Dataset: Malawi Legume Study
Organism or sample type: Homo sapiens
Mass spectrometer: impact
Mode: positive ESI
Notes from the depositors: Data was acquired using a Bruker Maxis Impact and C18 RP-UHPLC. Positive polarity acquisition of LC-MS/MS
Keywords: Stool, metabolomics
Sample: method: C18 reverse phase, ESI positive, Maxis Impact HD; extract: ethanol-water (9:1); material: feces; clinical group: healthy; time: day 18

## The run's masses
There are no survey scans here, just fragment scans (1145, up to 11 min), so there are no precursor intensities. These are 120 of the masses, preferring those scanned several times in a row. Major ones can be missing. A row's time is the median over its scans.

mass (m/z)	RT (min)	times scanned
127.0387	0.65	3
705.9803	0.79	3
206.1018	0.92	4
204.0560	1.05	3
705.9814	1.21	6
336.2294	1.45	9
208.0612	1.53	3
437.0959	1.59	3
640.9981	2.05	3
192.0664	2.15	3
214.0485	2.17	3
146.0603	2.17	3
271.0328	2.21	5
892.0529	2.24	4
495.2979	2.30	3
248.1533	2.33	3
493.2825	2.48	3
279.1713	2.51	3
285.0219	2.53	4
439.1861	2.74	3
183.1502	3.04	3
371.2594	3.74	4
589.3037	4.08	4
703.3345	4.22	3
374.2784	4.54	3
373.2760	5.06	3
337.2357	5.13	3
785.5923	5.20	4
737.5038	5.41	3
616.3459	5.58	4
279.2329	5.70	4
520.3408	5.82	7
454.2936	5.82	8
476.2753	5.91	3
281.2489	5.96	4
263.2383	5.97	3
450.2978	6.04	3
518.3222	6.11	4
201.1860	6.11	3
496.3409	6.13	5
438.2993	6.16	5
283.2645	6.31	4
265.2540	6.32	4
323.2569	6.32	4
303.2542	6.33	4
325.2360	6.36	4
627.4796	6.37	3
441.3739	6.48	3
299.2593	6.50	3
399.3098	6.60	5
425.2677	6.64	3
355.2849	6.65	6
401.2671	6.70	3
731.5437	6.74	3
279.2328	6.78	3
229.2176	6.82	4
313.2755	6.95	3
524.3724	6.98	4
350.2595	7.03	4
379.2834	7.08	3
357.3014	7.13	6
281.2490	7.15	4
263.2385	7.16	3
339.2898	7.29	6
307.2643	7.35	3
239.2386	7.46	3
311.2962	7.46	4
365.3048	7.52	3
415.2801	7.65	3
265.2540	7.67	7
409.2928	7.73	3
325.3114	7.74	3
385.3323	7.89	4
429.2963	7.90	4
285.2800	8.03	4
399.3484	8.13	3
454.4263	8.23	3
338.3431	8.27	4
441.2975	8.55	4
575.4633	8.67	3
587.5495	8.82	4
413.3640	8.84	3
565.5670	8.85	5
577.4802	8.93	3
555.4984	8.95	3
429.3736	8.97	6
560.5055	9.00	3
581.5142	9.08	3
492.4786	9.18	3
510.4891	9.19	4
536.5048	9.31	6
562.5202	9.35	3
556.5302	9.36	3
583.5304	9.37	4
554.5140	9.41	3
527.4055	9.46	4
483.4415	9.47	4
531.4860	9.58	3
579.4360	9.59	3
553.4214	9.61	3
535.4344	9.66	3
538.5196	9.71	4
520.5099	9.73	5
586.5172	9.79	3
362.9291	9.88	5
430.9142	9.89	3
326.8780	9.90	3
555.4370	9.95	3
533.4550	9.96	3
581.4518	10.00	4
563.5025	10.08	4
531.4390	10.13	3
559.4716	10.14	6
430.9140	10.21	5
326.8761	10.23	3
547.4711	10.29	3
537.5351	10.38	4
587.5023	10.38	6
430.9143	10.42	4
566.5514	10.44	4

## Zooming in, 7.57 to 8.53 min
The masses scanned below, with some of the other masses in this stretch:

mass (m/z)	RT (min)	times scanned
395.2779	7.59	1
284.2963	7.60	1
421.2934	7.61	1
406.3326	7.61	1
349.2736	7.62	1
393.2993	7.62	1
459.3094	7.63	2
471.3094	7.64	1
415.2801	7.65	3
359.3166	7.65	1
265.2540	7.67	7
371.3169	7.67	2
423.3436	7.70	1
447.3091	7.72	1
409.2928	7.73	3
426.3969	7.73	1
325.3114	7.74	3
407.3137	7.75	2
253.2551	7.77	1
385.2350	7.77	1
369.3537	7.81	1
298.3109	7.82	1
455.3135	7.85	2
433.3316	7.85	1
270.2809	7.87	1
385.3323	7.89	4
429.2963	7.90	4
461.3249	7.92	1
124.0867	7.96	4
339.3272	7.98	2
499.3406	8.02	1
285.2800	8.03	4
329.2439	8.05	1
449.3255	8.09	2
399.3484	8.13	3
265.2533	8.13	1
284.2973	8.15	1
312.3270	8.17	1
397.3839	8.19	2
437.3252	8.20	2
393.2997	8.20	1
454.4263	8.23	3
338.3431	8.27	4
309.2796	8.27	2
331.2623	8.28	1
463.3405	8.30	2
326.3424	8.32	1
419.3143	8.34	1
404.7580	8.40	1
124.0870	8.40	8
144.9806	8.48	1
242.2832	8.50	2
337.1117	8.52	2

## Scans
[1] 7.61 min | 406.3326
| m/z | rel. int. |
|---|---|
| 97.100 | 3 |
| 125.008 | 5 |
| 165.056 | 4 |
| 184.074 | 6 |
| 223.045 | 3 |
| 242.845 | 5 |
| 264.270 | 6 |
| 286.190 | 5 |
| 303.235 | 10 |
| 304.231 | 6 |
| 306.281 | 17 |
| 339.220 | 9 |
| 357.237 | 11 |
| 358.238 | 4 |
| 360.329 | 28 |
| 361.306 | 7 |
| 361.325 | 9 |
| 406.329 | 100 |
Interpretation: Ion formula probably C25H44NO3+.

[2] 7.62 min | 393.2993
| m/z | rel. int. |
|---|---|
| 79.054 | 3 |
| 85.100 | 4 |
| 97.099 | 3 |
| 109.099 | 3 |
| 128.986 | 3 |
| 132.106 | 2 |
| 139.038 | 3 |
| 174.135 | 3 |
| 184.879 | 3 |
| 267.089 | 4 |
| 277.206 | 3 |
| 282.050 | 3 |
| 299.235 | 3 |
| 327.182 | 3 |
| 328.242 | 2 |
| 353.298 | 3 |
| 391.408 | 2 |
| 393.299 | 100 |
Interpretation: Ion formula probably C24H41O4+. A better scan would help confirm this.

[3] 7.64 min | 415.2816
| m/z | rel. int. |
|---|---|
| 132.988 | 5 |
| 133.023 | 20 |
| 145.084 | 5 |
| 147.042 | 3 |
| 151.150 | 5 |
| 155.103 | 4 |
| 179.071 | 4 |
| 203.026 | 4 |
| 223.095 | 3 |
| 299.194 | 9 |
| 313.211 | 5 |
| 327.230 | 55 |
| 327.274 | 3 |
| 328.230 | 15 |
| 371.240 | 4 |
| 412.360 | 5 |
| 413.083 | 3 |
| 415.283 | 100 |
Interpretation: Ion formula probably C24H40NaO4+. A better scan would help confirm this. Confidence 0.83.
Annotated peaks: 415.283 C24H40NaO4+ precursor; 179.071 C10H11O3+; 147.042 C7H8NaO2+

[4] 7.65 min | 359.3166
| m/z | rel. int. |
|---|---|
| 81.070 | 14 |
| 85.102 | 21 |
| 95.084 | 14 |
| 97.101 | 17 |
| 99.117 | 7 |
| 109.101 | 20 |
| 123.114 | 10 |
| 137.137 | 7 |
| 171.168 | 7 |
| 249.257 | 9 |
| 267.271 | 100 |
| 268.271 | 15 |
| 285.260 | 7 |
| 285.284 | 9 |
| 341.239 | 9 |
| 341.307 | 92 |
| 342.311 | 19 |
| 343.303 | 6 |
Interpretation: The ion is C21H43O4+. A better scan would help confirm this. Confidence 0.96.
Annotated peaks: 341.307 C21H41O3+ loss of H2O; 249.257 C18H33+; 109.101 C8H13+; 99.117 C7H15+; 97.101 C7H13+; 85.102 C6H13+; 81.070 C6H9+

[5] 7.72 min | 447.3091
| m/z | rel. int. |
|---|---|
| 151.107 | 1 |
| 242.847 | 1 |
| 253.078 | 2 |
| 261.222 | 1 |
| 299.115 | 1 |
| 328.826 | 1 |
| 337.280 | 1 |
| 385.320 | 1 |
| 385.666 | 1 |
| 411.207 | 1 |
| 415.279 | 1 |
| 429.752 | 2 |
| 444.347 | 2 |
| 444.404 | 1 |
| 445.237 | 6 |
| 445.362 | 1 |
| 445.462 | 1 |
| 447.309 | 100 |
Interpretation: Losses from the precursor: CH4O to 415.279. By mass alone: 151.107 C5H15N2O3+. No formula scored well. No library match.

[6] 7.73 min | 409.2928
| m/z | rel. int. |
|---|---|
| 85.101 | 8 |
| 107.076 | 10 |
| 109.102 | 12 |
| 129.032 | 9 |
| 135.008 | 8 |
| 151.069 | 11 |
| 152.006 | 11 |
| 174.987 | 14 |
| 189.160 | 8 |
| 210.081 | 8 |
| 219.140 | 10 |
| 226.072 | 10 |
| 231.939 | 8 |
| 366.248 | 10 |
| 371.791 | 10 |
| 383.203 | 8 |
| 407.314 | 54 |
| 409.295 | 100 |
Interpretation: By mass alone: 109.102 C8H13+, 85.101 C6H13+. No formula scored well. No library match.

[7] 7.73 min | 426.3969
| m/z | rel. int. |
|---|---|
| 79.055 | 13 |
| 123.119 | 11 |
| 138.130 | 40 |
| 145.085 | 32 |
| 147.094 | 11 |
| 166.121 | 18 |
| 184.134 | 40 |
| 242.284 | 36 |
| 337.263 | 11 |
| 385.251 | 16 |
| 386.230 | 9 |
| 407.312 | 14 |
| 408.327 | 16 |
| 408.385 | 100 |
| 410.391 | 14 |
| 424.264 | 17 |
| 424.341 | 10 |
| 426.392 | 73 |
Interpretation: Ion formula probably C26H52NO3+. Confidence 0.88.
Annotated peaks: 426.392 C26H52NO3+ precursor; 408.385 C26H50NO2+ loss of H2O; 242.284 C16H36N+; 184.134 C10H18NO2+; 145.085 C7H13O3+; 79.055 C6H7+

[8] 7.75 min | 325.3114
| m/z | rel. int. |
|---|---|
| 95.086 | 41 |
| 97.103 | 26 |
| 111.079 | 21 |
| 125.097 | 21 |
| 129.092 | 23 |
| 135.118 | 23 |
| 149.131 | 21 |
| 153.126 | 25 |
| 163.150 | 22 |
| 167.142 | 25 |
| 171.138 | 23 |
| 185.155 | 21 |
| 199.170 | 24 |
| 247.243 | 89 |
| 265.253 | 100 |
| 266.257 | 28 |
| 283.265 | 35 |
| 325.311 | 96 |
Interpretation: C21H41O2+; most likely C21H40O2 as [M+H]+. No structure assigned. Confidence 0.86. Class: Fatty Acyls.
Annotated peaks: 325.311 C21H41O2+ precursor; 265.253 C18H33O+ loss of C3H8O; 247.243 C18H31+; 199.170 C12H23O2+; 171.138 C10H19O2+; 167.142 C11H19O+; 153.126 C10H17O+; 149.131 C11H17+; 129.092 C7H13O2+; 125.097 C8H13O+; 95.086 C7H11+

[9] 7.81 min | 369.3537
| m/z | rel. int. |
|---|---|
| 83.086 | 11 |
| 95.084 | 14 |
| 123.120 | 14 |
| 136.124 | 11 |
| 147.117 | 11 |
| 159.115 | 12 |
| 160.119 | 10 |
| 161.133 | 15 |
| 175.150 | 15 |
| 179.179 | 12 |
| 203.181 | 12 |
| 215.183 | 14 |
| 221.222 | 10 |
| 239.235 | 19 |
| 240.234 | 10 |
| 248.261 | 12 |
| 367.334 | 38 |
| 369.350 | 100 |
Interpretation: The ion is C27H45+. A better scan would help confirm this.

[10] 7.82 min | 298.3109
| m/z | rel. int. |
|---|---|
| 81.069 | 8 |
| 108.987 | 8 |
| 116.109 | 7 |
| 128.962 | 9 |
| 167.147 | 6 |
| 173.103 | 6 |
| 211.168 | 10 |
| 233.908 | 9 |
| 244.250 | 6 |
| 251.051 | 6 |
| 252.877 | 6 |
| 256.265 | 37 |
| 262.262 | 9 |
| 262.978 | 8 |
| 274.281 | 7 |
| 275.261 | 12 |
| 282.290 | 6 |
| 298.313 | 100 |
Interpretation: C19H40NO+; most likely C19H39NO as [M+H]+. No structure assigned.

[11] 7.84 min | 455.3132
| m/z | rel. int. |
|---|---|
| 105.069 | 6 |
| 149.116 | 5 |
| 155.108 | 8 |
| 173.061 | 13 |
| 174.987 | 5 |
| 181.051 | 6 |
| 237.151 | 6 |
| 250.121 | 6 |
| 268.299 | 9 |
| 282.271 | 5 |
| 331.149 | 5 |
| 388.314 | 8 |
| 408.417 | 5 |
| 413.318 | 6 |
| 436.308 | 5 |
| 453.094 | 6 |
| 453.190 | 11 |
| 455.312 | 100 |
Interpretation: Ion formula probably C27H44NaO4+. Another ion of the same compound would help confirm this.

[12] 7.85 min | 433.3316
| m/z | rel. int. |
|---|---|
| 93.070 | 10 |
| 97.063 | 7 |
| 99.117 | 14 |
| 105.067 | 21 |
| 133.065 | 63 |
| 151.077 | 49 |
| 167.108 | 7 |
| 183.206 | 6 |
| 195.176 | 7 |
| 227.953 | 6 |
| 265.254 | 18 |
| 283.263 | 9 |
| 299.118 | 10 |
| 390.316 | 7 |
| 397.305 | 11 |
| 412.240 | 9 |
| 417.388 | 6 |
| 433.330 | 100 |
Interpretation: Ion formula probably C27H45O4+.

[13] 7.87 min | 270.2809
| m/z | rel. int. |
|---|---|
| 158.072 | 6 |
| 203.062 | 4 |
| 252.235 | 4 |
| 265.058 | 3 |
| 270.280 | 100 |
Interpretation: The ion is C17H36NO+. A better scan would help confirm this.

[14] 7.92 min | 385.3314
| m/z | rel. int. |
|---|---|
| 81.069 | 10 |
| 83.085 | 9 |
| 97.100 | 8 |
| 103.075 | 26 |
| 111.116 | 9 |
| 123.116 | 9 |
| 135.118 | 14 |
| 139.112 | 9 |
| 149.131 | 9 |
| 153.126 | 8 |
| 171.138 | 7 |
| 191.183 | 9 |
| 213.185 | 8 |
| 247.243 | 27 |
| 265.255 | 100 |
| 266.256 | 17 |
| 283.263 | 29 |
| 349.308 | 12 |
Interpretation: Ion formula probably C23H45O4+. A better scan would help confirm this.

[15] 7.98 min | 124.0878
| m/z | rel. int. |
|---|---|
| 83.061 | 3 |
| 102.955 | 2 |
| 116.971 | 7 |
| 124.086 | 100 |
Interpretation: Ion formula probably C6H10N3+. A better scan would help confirm this.

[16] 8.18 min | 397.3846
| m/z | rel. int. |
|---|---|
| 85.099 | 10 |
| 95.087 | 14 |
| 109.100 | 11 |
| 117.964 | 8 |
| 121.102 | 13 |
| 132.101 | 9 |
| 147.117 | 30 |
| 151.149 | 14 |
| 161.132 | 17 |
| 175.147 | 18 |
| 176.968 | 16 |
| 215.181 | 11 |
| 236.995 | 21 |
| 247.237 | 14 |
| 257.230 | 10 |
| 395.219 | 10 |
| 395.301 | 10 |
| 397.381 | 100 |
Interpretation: Ion formula probably C29H49+.

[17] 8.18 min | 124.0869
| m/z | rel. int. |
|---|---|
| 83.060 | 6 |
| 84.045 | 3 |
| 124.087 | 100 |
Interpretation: The ion is C6H10N3+. Confidence 0.97. Class: Diazines. A better scan would help confirm this.
Annotated peaks: 124.087 C6H10N3+ precursor; 83.060 C4H7N2+ loss of C2H3N

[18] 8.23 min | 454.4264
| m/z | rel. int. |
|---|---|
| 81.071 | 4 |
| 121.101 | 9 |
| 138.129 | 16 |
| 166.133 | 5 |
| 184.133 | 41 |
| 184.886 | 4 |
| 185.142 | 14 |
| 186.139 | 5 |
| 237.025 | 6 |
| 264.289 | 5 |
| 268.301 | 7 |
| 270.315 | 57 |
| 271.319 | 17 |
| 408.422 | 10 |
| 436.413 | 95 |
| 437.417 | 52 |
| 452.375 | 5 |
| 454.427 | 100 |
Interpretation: [M+H]+ of C28H55NO3; a weak lead is 10-(octadecylamino)-10-oxodecanoic acid, CCCCCCCCCCCCCCCCCCNC(=O)CCCCCCCCC(=O)O or something close to it. Confidence 0.63. Class: Fatty Acyls.
Annotated peaks: 454.427 C28H56NO3+ precursor; 436.413 C28H54NO2+ loss of H2O; 408.422 C27H54NO+ loss of CH2O2; 270.315 C18H40N+; 268.301 C18H38N+; 184.133 C10H18NO2+; 138.129 C9H16N+; 121.101 C9H13+; 81.071 C6H9+

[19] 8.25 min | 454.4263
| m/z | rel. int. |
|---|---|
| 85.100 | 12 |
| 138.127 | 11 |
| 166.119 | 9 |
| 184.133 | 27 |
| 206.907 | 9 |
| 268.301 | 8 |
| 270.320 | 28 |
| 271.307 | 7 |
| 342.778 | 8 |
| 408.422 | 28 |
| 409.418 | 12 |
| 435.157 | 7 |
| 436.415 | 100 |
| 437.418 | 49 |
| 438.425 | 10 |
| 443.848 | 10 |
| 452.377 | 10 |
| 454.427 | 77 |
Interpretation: The ion is C28H56NO3+. A better scan would help confirm this. Confidence 0.93.
Annotated peaks: 454.427 C28H56NO3+ precursor; 436.415 C28H54NO2+ loss of H2O; 408.422 C27H54NO+ loss of CH2O2; 268.301 C18H38N+; 184.133 C10H18NO2+; 138.127 C9H16N+
Ranked candidates for C28H55NO3 [M+H]+: 10-(octadecylamino)-10-oxodecanoic acid, CCCCCCCCCCCCCCCCCCNC(=O)CCCCCCCCC(=O)O 0.12; something else 0.88

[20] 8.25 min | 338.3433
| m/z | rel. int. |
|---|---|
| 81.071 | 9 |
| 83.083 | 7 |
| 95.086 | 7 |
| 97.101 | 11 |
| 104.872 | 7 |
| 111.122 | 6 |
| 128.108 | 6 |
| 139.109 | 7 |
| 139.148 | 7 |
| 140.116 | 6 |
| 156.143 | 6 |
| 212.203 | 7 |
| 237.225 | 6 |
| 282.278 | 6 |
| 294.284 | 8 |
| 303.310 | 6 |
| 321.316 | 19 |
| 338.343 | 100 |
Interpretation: A weak lead: FA 22:1 amide, C22H43NO, [M+H]+.

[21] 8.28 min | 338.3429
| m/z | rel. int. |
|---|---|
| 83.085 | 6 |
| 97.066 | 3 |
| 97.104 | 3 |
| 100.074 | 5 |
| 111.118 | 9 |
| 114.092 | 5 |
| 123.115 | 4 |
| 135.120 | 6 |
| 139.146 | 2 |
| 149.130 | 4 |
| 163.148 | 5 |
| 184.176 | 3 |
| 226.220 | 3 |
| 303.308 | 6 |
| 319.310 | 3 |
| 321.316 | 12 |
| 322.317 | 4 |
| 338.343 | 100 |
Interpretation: C22H44NO+; most likely C22H43NO as [M+H]+. No structure assigned.

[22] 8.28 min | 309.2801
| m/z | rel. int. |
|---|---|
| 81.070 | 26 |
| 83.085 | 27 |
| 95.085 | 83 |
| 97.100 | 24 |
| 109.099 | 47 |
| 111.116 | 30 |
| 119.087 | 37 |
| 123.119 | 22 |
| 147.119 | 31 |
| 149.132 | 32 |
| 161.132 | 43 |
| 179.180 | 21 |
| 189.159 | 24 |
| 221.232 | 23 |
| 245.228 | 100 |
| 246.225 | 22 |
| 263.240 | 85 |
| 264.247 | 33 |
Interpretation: The ion is C20H37O2+. A better scan would help confirm this.

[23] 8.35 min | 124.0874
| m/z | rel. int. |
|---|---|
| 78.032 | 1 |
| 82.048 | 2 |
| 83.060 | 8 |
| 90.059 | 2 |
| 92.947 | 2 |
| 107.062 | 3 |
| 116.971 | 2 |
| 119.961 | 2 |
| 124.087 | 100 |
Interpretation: The ion is C6H10N3+.

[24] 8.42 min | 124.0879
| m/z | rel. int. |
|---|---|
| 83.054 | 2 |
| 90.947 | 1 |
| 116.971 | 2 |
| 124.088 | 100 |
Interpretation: Ion formula probably C6H10N3+.

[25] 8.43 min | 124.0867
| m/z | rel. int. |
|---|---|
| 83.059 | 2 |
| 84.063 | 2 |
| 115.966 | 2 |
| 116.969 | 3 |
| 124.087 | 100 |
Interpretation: Ion formula probably C6H10N3+.

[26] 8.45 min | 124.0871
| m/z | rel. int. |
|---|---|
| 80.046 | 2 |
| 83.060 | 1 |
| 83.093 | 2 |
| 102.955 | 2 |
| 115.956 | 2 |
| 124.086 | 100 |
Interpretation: Ion formula probably C6H10N3+.

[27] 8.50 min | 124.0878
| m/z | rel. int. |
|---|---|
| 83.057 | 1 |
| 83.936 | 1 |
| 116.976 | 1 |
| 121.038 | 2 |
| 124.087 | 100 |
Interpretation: The ion is C6H10N3+. A better scan would help confirm this.

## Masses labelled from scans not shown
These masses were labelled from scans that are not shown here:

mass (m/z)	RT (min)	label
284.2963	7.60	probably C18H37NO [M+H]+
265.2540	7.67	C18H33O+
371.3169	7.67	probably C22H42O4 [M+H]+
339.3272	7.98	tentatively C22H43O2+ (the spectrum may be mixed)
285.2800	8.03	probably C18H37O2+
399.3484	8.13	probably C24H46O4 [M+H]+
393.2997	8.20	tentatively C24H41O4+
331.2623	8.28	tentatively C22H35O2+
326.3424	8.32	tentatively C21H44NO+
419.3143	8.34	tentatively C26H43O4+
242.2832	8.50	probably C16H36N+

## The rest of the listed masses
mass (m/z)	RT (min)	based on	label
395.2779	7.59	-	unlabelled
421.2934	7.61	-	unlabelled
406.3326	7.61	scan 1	tentatively C25H44NO3+
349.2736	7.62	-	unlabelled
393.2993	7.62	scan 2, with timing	tentatively C24H41O4+, though it may just be [M+Na]+ of the molecule that gives 371.3169 (C22H42O4)
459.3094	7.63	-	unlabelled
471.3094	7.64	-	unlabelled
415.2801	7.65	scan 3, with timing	tentatively C24H40NaO4+, though it may just be [M+2Na-H]+ of the molecule that gives 371.3169 (C22H42O4)
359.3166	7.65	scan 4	probably C21H43O4+
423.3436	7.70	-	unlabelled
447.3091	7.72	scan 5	unlabelled
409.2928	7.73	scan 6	unlabelled
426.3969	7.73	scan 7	tentatively C26H52NO3+
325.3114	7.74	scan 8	probably C21H40O2 [M+H]+
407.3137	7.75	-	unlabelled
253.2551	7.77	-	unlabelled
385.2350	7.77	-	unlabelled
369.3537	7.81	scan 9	probably C27H45+
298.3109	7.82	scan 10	probably C19H39NO [M+H]+
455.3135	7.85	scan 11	tentatively C27H44NaO4+
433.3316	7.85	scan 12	tentatively C27H45O4+
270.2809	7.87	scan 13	probably C17H36NO+
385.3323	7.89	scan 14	tentatively C23H45O4+
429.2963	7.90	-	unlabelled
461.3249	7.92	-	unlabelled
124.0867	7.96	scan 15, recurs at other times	tentatively C6H10N3+ (perhaps background, or a peak's tail)
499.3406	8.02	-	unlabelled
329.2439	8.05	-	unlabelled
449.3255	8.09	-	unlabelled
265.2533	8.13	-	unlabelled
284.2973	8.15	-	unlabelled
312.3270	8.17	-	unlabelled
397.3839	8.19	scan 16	tentatively C29H49+
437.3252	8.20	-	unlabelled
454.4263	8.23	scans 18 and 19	tentatively 10-(octadecylamino)-10-oxodecanoic acid or an isomer, C28H55NO3 [M+H]+, usually a lab contaminant
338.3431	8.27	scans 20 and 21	tentatively FA 22:1 amide, C22H43NO [M+H]+, usually a lab contaminant
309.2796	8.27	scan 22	probably C20H37O2+
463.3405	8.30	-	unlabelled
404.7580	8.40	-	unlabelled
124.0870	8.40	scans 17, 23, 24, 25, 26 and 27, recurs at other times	probably C6H10N3+ (perhaps background, or a peak's tail)
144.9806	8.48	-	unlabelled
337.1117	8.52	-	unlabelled